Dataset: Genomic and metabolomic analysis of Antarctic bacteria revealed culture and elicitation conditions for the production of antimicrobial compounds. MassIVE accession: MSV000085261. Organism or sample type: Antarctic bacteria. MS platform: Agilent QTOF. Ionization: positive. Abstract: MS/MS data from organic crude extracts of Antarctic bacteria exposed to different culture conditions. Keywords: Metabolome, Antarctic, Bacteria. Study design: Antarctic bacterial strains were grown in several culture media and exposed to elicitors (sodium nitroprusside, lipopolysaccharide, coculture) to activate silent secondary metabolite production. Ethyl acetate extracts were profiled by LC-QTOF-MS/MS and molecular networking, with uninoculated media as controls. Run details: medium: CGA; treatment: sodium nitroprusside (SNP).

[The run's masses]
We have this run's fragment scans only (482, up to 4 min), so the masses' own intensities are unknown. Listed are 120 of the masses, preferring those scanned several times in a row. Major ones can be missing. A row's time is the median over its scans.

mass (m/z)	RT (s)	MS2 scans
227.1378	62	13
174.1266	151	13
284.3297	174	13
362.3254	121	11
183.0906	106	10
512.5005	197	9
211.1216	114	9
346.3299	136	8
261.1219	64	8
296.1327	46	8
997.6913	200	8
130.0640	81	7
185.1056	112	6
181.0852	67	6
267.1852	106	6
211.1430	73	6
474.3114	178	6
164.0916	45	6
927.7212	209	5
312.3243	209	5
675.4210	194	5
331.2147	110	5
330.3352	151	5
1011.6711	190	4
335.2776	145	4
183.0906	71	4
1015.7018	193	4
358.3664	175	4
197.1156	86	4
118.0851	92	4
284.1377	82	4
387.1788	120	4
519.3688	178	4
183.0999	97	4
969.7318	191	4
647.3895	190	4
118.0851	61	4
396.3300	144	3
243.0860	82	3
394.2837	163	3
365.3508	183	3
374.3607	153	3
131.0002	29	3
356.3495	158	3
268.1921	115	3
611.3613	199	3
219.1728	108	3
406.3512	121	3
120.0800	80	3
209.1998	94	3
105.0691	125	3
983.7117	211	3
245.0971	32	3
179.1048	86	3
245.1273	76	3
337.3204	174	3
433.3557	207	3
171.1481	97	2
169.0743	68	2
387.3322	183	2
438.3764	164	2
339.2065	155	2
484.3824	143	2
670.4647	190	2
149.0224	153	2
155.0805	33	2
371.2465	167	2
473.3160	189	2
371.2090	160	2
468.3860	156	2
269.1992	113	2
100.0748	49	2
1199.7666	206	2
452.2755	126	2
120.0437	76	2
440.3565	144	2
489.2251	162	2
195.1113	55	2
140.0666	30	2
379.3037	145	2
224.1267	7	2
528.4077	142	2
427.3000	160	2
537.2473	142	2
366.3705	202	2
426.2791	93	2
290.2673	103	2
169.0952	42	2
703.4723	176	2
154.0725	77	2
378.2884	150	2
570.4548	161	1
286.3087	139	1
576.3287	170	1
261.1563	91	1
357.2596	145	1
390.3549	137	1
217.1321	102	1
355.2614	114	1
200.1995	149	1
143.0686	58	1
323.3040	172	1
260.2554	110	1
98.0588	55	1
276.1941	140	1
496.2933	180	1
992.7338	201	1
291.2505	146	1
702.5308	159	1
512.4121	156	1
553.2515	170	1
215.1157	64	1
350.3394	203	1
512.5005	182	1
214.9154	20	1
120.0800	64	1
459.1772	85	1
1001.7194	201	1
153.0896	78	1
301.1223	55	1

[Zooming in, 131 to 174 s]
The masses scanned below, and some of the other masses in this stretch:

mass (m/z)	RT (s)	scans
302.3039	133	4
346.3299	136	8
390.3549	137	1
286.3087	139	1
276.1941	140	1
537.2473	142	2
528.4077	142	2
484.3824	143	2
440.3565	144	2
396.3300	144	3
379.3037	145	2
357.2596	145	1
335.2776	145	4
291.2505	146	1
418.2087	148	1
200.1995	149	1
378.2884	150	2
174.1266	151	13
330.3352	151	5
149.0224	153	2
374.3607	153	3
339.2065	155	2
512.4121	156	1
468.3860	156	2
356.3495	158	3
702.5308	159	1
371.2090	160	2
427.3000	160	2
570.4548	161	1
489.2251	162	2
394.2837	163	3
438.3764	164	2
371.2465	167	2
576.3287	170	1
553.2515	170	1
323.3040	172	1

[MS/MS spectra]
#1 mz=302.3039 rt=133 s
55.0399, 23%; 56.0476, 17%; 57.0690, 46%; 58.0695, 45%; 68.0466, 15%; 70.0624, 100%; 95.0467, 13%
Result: The ion is C18H40NO2+. This scan alone may not settle the call. Some main peaks are unassigned, so the spectrum may be mixed.

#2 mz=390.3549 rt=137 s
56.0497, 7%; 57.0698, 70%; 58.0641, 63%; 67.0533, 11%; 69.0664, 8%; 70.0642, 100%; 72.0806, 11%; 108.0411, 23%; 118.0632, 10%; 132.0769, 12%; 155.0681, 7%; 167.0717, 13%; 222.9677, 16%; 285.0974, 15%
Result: Ion formula probably C22H48NO4+.
Chance of each structure for C22H47NO4 [M+H]+:
CCCCCCCCCCCCCCN(CCOCCO)CCOCCO 0.28
not listed 0.72
Fragment ions:
m/z 56.0497 C3H6N+
m/z 57.0698 C4H9+
m/z 58.0641 C3H8N+
m/z 67.0533 C5H7+
m/z 70.0642 C4H8N+
m/z 72.0806 C4H10N+

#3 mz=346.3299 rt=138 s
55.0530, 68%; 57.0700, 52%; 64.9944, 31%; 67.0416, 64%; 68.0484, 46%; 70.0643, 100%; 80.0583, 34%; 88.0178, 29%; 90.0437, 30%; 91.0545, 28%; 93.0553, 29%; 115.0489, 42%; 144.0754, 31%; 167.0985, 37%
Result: The ion is C20H44NO3+. This scan alone may not settle the call.

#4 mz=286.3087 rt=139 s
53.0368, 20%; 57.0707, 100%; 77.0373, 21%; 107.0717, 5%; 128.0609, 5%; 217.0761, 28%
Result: Ion formula probably C18H40NO+. This scan alone may not settle the call.
Fragment ions:
m/z 53.0368 C4H5+
m/z 57.0707 C4H9+

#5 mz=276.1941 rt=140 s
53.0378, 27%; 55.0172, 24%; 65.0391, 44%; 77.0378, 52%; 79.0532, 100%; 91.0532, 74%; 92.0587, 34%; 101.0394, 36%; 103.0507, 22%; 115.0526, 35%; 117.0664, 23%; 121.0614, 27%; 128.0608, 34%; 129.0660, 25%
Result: Ion formula probably C17H26NO2+.
Fragment ions:
m/z 53.0378 C4H5+
m/z 55.0172 C3H3O+
m/z 65.0391 C5H5+
m/z 77.0378 C6H5+ loss of C11H21NO2
m/z 79.0532 C6H7+ loss of C11H19NO2
m/z 91.0532 C7H7+ loss of C10H19NO2
m/z 101.0394 C8H5+ loss of C9H21NO2
m/z 115.0526 C9H7+ loss of C8H19NO2

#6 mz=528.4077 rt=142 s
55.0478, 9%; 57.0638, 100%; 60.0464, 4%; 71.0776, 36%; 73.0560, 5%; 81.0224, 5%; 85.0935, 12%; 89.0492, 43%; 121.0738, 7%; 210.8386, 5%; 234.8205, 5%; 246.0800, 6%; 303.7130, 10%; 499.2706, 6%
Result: Ion formula probably C26H58NO9+. This scan alone may not settle the call. Some main peaks are unassigned, so the spectrum may be mixed.

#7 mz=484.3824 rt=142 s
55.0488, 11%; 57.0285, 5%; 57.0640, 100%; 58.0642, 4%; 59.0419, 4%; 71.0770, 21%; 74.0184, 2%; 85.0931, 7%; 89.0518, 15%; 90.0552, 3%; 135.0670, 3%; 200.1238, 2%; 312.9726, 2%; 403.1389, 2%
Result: The ion is C24H54NO8+. This scan alone may not settle the call. Some main peaks are unassigned, so the spectrum may be mixed.

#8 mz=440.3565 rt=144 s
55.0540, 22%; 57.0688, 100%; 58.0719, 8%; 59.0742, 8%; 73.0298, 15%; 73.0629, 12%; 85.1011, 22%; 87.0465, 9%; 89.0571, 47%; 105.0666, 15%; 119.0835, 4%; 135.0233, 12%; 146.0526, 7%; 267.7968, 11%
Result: Ion C22H50NO7+, likely [M+NH4]+ of C22H46O7; structure open. This scan alone may not settle the call.
Chance of each structure for C22H46O7 [M+NH4]+:
CCCCCCCCCCOCCOCCOCCOCCOCCOCCO 0.47
CC(C)CCCCCCCOCCOCCOCCOCCOCCOCCO 0.04
not listed 0.49
Fragment ions:
m/z 55.0540 C4H7+
m/z 57.0688 C4H9+
m/z 85.1011 C6H13+

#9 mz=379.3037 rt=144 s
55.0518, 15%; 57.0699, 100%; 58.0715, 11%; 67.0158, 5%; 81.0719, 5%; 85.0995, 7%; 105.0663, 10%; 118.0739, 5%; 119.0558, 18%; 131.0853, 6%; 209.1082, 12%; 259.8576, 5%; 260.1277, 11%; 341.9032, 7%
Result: Ion formula probably C20H43O6+. Another ion of the same compound would help confirm this.
Fragment ions:
m/z 57.0699 C4H9+
m/z 85.0995 C6H13+
m/z 131.0853 C10H11+

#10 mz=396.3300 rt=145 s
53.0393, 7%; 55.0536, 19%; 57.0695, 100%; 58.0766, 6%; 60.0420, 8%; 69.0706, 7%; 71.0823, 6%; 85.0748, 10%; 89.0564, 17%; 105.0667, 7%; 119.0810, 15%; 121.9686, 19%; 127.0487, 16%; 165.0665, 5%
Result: Ion C20H46NO6+, likely [M+NH4]+ of C20H42O6; structure open. This scan alone may not settle the call.
Fragment ions:
m/z 53.0393 C4H5+
m/z 55.0536 C4H7+
m/z 57.0695 C4H9+
m/z 69.0706 C5H9+

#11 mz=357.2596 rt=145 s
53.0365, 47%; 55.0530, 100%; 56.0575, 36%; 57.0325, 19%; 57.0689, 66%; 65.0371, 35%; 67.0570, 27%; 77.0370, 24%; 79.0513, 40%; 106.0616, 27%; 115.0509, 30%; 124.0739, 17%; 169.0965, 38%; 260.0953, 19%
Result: The ion is C20H37O5+. This scan alone may not settle the call. Some main peaks are unassigned, so the spectrum may be mixed.

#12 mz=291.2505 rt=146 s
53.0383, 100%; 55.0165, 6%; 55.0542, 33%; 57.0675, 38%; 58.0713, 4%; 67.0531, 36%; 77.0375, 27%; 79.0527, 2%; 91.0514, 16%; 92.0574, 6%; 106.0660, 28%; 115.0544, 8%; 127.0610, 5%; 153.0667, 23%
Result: Ion formula probably C16H35O4+. This scan alone may not settle the call.
Fragment ions:
m/z 53.0383 C4H5+
m/z 55.0165 C3H3O+
m/z 55.0542 C4H7+
m/z 67.0531 C5H7+
m/z 77.0375 C6H5+

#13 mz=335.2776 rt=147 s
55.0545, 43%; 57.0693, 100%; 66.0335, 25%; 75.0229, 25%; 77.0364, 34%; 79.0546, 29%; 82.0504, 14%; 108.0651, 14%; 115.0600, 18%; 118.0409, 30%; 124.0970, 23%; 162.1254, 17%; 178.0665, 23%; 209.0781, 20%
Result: Ion C18H39O5+, likely [M+H]+ of C18H38O5; structure open. This scan alone may not settle the call.
Chance of each structure for C18H38O5 [M+H]+:
2-[2-[2-(2-decoxyethoxy)ethoxy]ethoxy]ethanol, CCCCCCCCCCOCCOCCOCCOCCO 0.42
2-[2-[2-[2-(3-methylnonoxy)ethoxy]ethoxy]ethoxy]ethanol, CCCCCCC(C)CCOCCOCCOCCOCCO 0.05
not listed 0.53
Fragment ions:
m/z 55.0545 C4H7+
m/z 57.0693 C4H9+
m/z 79.0546 C6H7+

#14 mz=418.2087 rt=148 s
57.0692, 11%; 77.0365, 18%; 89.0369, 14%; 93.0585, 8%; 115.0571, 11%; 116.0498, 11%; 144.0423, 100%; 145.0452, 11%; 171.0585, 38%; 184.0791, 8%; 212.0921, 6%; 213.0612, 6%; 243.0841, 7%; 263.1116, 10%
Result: Small ions: 116.0498 C8H6N+, 57.0692 C4H9+. No formula scored well. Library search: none.

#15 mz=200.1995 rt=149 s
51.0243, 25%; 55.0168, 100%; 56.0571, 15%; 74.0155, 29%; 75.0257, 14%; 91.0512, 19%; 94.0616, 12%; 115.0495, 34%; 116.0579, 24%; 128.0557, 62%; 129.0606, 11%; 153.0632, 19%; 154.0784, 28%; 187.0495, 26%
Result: Ion formula probably C12H26NO+. This scan alone may not settle the call. Some main peaks are unassigned, so the spectrum may be mixed.

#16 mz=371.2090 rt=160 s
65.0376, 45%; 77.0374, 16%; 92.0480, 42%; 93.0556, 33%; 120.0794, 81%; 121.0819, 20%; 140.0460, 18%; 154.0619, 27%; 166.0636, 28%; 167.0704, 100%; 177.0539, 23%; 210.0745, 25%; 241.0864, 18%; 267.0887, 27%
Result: Ranked ion formulas (unconfirmed): C18H32N2O4P+, score 0.12. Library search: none.

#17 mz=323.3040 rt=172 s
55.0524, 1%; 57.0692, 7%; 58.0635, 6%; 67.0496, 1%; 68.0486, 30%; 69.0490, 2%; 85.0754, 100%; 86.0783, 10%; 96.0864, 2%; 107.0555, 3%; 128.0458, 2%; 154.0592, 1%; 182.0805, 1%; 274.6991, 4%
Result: Ion C20H39N2O+, likely [M+H]+ of C20H38N2O; structure open.
Fragment ions:
m/z 57.0692 C4H9+
m/z 58.0635 C3H8N+
m/z 68.0486 C4H6N+
m/z 85.0754 C4H9N2+

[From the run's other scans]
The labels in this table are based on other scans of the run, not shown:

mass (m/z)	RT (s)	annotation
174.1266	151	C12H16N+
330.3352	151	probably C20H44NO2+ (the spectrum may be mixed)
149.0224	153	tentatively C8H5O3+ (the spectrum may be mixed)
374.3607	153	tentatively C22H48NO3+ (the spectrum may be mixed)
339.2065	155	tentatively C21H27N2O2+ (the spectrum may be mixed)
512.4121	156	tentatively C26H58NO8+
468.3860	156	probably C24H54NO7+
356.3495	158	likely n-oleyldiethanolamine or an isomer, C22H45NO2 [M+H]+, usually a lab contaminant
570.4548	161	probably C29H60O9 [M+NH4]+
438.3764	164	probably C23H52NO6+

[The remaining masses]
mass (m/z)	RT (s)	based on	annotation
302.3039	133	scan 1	probably C18H40NO2+ (the spectrum may be mixed)
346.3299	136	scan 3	probably C20H44NO3+
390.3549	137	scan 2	tentatively C22H48NO4+
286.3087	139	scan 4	tentatively C18H40NO+
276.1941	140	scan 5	tentatively C17H26NO2+
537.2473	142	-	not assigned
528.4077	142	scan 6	tentatively C26H58NO9+ (the spectrum may be mixed)
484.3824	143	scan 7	probably C24H54NO8+ (the spectrum may be mixed)
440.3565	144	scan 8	probably C22H46O7 [M+NH4]+
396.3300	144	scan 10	probably C20H42O6 [M+NH4]+
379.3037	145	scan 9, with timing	probably [M+H]+ of the molecule that gives 396.3300 (C20H42O6)
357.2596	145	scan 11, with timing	probably C20H37O5+ (the spectrum may be mixed), though it may just be [M+Na]+ of the molecule that gives 335.2776 (C18H38O5)
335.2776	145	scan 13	probably C18H38O5 [M+H]+
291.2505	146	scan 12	tentatively C16H35O4+
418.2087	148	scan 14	not assigned
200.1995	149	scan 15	tentatively C12H26NO+ (the spectrum may be mixed)
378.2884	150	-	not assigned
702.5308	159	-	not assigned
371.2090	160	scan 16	not assigned
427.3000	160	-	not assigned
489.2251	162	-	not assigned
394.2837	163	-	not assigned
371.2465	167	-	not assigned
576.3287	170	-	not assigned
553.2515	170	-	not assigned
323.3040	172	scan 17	probably C20H38N2O [M+H]+

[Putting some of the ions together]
- At 144 s, 2 masses probably come from one molecule, C20H42O6: 396.3300 [M+NH4]+ and 379.3037 [M+H]+.